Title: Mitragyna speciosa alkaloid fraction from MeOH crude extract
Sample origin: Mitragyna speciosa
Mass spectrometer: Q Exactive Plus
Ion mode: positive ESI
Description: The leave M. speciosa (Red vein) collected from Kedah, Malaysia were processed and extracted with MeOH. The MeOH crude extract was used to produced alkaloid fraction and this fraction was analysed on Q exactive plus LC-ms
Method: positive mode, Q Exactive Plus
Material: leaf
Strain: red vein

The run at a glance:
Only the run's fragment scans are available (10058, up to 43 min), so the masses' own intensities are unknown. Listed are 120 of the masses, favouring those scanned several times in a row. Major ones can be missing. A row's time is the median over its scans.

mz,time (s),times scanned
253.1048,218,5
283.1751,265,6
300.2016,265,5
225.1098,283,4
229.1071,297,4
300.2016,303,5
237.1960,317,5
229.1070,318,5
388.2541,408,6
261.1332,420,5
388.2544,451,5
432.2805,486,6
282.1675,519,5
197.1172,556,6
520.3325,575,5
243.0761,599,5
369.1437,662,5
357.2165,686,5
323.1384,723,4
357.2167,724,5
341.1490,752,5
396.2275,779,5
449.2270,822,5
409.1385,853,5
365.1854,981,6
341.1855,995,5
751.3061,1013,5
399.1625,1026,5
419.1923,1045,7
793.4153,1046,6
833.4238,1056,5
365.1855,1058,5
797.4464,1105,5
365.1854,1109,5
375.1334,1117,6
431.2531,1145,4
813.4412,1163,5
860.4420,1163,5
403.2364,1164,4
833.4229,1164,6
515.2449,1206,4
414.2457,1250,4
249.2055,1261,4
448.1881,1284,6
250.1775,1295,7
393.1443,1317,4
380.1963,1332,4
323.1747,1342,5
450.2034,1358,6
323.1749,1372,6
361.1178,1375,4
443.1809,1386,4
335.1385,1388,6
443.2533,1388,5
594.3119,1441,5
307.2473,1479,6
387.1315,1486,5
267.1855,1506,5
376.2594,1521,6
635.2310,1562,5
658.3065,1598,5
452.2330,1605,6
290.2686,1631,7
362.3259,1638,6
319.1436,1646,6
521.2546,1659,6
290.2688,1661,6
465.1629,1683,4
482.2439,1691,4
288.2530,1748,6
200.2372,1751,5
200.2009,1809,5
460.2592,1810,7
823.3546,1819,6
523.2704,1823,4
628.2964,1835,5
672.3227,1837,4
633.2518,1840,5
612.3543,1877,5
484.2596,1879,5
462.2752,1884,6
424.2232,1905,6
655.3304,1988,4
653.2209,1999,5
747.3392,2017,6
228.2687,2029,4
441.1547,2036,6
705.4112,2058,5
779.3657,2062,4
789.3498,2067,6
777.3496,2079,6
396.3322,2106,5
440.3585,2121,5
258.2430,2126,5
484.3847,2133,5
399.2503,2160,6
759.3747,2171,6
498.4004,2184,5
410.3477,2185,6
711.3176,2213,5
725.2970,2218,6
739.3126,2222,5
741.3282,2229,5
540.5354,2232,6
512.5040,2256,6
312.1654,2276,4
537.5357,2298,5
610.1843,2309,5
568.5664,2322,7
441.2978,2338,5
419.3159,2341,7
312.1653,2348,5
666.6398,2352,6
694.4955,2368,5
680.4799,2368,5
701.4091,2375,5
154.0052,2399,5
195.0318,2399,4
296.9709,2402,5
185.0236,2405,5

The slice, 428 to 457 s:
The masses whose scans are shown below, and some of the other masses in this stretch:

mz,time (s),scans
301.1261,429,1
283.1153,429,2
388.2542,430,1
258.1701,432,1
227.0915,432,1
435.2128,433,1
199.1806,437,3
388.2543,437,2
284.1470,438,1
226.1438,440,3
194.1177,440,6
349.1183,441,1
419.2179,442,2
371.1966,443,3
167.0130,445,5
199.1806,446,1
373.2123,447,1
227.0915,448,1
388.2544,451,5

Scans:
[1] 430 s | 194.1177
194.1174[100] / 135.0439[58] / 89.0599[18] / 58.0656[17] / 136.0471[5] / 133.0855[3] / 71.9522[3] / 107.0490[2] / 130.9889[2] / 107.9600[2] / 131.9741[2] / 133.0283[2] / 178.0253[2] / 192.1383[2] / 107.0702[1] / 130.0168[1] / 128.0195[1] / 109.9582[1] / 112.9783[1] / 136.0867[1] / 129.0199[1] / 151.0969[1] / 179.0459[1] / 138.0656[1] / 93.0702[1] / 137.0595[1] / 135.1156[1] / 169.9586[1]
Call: Losses from the precursor: C3H9N to 135.0439. Ion formula probably C11H16NO2+. This spectrum alone may not be enough to confirm it.
Chance of each structure: (4-carboxyphenyl)methyl-trimethylazanium, C[N+](C)(C)Cc1ccc(C(=O)O)cc1 as [M]+, p=0.18 | (3-carboxyphenyl)methyl-trimethylazanium, C[N+](C)(C)Cc1cccc(C(=O)O)c1 as [M]+, p=0.13 | 1,3-Benzodioxolylbutanamine, CCC(N)Cc1ccc2c(c1)OCO2 as [M+H]+, p=0.04 | not listed, p=0.65

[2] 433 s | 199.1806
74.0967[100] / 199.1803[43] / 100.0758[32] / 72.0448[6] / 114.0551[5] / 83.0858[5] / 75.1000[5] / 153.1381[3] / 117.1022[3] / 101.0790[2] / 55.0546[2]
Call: Ion C11H23N2O+, likely [M+H]+ of C11H22N2O; structure open. Class: Organic carbonic acids and derivatives.
Chance of each structure for C11H22N2O [M+H]+: 3-cyclohexyl-1,1-diethylurea, CCN(CC)C(=O)NC1CCCCC1, p=0.20 | not listed, p=0.80

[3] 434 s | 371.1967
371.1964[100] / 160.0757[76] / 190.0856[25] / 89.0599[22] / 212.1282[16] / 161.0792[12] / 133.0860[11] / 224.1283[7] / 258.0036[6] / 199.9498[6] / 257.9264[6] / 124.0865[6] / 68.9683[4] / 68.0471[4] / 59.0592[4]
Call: Composition C21H27N2O4+; not identified further.

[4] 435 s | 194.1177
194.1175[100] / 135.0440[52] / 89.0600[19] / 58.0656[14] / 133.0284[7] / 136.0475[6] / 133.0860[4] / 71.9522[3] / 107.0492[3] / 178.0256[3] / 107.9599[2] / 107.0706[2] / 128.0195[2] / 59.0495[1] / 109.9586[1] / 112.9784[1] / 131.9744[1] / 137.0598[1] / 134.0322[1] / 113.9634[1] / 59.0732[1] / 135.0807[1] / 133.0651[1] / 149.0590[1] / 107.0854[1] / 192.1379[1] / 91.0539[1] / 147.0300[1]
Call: Composition C11H16NO2+; not identified further.
Chance of each structure for C11H16NO2 [M]+: (4-carboxyphenyl)methyl-trimethylazanium, C[N+](C)(C)Cc1ccc(C(=O)O)cc1, p=0.15 | not listed, p=0.85

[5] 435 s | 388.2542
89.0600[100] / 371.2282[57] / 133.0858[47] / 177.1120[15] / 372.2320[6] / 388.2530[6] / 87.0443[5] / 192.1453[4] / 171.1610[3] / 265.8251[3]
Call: C16H34O9, seen as [M+NH4]+; assigned to Octaethylene glycol, OCCOCCOCCOCCOCCOCCOCCOCCO. Class: Organooxygen compounds.
Chance of each structure for C16H34O9 [M+NH4]+: Octaethylene glycol, OCCOCCOCCOCCOCCOCCOCCOCCO, p=0.91 | not listed, p=0.09

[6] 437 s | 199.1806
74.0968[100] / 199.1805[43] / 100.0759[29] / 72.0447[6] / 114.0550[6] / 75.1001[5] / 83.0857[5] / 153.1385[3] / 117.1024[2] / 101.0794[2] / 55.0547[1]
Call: Ion C11H23N2O+, likely [M+H]+ of C11H22N2O; structure open. Class: Organic carbonic acids and derivatives.
Chance of each structure for C11H22N2O [M+H]+: 3-cyclohexyl-1,1-diethylurea, CCN(CC)C(=O)NC1CCCCC1, p=0.20 | not listed, p=0.80

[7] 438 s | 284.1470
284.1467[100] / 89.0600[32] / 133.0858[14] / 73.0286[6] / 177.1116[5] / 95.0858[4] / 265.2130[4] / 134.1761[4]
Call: Low-mass fragments fit 95.0858 C7H11+, 89.0600 C4H9O2+, 73.0286 C3H5O2+. Often a marker: 89.0600 (polyethylene glycol unit); isomers are possible. Ranked ion formulas (unconfirmed): C12H23NNaO5+ 0.11.

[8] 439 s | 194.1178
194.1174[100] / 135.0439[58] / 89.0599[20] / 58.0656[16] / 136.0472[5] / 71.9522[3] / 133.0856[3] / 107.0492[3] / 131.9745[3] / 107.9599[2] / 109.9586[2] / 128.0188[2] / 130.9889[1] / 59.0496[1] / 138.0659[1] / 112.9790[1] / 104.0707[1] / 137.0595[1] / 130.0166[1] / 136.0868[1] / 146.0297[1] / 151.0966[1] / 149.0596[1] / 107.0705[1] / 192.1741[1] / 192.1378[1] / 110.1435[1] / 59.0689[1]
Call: Composition C11H16NO2+; not identified further.
Chance of each structure for C11H16NO2 [M]+: (4-carboxyphenyl)methyl-trimethylazanium, C[N+](C)(C)Cc1ccc(C(=O)O)cc1, p=0.15 | not listed, p=0.85

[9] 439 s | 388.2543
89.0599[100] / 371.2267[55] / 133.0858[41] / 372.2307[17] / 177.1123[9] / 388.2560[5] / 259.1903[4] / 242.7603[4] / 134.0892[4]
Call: C16H34O9, seen as [M+NH4]+; assigned to Octaethylene glycol, OCCOCCOCCOCCOCCOCCOCCOCCO. Class: Organooxygen compounds.
Chance of each structure for C16H34O9 [M+NH4]+: Octaethylene glycol, OCCOCCOCCOCCOCCOCCOCCOCCO, p=0.90 | not listed, p=0.10

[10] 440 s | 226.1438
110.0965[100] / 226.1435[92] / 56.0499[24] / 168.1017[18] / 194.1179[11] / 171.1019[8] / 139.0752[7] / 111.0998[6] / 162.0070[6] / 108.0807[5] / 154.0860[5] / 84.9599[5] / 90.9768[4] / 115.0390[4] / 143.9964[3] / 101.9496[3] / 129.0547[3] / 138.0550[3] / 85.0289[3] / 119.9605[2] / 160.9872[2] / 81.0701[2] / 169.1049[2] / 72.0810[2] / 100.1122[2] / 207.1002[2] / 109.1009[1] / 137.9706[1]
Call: Ion C12H20NO3+, likely [M+H]+ of C12H19NO3; structure open.

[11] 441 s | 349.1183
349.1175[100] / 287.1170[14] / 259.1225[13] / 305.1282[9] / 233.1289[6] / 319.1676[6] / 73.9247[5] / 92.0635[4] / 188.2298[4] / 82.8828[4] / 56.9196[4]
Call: Losses from the precursor: CO2 to 305.1282. Ion formula probably C20H17N2O4+.
Chance of each structure for C20H16N2O4 [M+H]+: CCC1(O)C(=O)OCc2c1cc1n(c2=O)-c2cc3ccccc3nc2C1, p=0.23 | 5,6-bis(4-methylphenyl)pyrazine-2,3-dicarboxylic acid, Cc1ccc(-c2nc(C(=O)O)c(C(=O)O)nc2-c2ccc(C)cc2)cc1, p=0.09 | not listed, p=0.68

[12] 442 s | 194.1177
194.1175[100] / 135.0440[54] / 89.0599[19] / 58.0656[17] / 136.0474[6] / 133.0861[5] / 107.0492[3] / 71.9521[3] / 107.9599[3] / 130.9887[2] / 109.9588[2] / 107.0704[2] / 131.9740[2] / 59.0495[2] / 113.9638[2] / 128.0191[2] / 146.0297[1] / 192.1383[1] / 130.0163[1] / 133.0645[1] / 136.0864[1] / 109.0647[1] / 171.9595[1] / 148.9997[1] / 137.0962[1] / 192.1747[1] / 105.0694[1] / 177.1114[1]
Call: Losses from the precursor: C3H9N to 135.0440. Ion formula probably C11H16NO2+. Possibly formed in the source.

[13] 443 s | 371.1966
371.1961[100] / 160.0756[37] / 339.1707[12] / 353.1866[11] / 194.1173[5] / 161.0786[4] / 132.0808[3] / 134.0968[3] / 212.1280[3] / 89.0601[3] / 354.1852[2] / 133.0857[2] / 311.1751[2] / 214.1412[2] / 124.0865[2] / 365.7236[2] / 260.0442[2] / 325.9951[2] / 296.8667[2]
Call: Ion C21H27N2O4+, likely [M+H]+ of C21H26N2O4; structure open.
Chance of each structure for C21H26N2O4 [M+H]+: COC(=O)C1C(O)CCC2CN3CCc4c([nH]c5ccc(O)cc45)C3CC21, p=0.06 | COC(=O)C1C(O)CCC2CN3CCc4c(n(O)c5ccccc45)C3CC21, p=0.04 | not listed, p=0.90

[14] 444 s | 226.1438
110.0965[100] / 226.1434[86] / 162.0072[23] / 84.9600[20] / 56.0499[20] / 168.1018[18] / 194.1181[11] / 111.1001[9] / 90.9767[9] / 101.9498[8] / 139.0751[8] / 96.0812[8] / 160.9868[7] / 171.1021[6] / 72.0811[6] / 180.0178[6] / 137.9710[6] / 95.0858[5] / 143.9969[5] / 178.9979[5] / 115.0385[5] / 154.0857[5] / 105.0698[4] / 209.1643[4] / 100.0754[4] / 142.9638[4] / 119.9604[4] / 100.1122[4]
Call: Losses from the precursor: CH4O to 194.1181. Ion C12H20NO3+, likely [M+H]+ of C12H19NO3; structure open.

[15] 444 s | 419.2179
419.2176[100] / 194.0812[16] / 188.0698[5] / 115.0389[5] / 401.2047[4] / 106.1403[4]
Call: Ion C22H31N2O6+, likely [M+H]+ of C22H30N2O6; structure open.

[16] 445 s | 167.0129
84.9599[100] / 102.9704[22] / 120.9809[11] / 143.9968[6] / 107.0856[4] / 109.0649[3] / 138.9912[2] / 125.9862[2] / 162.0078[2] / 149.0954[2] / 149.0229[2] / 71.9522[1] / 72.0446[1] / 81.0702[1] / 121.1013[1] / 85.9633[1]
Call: Reads as inorganic or metal-containing ion.

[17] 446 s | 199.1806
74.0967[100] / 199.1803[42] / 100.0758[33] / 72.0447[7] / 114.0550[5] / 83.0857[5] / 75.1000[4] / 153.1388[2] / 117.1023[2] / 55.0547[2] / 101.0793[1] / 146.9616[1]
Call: Ion C11H23N2O+, likely [M+H]+ of C11H22N2O; structure open. Class: Organic carbonic acids and derivatives.
Chance of each structure for C11H22N2O [M+H]+: 3-cyclohexyl-1,1-diethylurea, CCN(CC)C(=O)NC1CCCCC1, p=0.20 | not listed, p=0.80

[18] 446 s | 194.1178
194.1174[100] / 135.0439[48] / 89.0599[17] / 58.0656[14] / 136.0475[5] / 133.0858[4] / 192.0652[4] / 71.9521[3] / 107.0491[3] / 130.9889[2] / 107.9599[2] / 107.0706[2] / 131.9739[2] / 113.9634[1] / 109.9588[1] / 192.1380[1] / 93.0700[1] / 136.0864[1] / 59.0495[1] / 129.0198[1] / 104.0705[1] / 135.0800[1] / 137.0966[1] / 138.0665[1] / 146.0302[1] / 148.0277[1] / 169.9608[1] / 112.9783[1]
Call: Composition C11H16NO2+; not identified further.
Chance of each structure for C11H16NO2 [M]+: (4-carboxyphenyl)methyl-trimethylazanium, C[N+](C)(C)Cc1ccc(C(=O)O)cc1, p=0.15 | not listed, p=0.85

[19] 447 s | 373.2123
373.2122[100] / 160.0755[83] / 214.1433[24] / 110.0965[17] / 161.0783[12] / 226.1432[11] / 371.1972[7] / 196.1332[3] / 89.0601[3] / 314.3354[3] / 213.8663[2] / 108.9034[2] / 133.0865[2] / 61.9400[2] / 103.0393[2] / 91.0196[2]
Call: Ion C21H29N2O4+, likely [M+H]+ of C21H28N2O4; structure open. Class: Corynanthean-type alkaloids.

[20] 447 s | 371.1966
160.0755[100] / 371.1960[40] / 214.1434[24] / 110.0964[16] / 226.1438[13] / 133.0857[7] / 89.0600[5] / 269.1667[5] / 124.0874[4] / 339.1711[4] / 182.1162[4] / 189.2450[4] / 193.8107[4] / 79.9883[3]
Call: Ion C21H27N2O4+, likely [M+H]+ of C21H26N2O4; structure open.

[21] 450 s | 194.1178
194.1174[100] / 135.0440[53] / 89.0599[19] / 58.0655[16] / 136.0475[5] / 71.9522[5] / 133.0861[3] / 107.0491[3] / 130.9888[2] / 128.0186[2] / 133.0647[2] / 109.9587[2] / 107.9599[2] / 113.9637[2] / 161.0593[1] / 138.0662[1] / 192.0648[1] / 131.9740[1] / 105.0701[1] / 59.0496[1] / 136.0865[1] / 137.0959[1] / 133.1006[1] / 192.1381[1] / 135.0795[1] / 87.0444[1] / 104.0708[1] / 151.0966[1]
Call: Composition C11H16NO2+; not identified further.
Chance of each structure for C11H16NO2 [M]+: (4-carboxyphenyl)methyl-trimethylazanium, C[N+](C)(C)Cc1ccc(C(=O)O)cc1, p=0.15 | not listed, p=0.85

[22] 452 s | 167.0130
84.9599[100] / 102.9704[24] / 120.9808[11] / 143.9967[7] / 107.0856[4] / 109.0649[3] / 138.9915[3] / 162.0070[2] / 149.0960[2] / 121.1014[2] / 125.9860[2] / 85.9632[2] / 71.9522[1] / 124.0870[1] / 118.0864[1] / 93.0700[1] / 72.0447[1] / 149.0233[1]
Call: Reads as inorganic or metal-containing ion.

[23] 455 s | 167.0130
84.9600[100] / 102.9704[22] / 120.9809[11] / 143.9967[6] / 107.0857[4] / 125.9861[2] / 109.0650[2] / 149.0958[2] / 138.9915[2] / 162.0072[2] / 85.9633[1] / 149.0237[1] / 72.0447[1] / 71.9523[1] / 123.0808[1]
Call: Reads as inorganic or metal-containing ion.

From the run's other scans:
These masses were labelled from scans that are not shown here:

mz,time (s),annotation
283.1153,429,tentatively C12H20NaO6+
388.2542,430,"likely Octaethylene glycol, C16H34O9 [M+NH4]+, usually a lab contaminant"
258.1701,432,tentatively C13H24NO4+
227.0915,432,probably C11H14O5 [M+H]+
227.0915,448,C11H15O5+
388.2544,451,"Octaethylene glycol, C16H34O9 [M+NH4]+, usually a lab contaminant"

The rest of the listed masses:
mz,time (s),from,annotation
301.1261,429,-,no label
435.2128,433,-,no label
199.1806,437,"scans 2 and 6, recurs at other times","probably C11H22N2O [M+H]+ (perhaps background, or a peak's tail)"
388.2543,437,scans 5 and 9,"Octaethylene glycol, C16H34O9 [M+NH4]+, usually a lab contaminant"
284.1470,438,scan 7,no label
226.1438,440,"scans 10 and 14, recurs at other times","probably C12H19NO3 [M+H]+ (perhaps background, or a peak's tail)"
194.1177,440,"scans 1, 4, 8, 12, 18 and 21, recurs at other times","tentatively C11H16NO2+ (perhaps background, or a peak's tail)"
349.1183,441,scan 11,tentatively C20H17N2O4+
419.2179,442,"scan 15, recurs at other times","probably C22H30N2O6 [M+H]+ (perhaps background, or a peak's tail)"
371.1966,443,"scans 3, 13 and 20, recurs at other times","probably C21H26N2O4 [M+H]+ (perhaps background, or a peak's tail)"
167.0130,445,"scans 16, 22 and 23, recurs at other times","probably an inorganic or metal-containing ion (perhaps background, or a peak's tail)"
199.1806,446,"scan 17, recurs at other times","probably C11H22N2O [M+H]+ (perhaps background, or a peak's tail)"
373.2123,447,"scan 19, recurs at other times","probably C21H28N2O4 [M+H]+ (perhaps background, or a peak's tail)"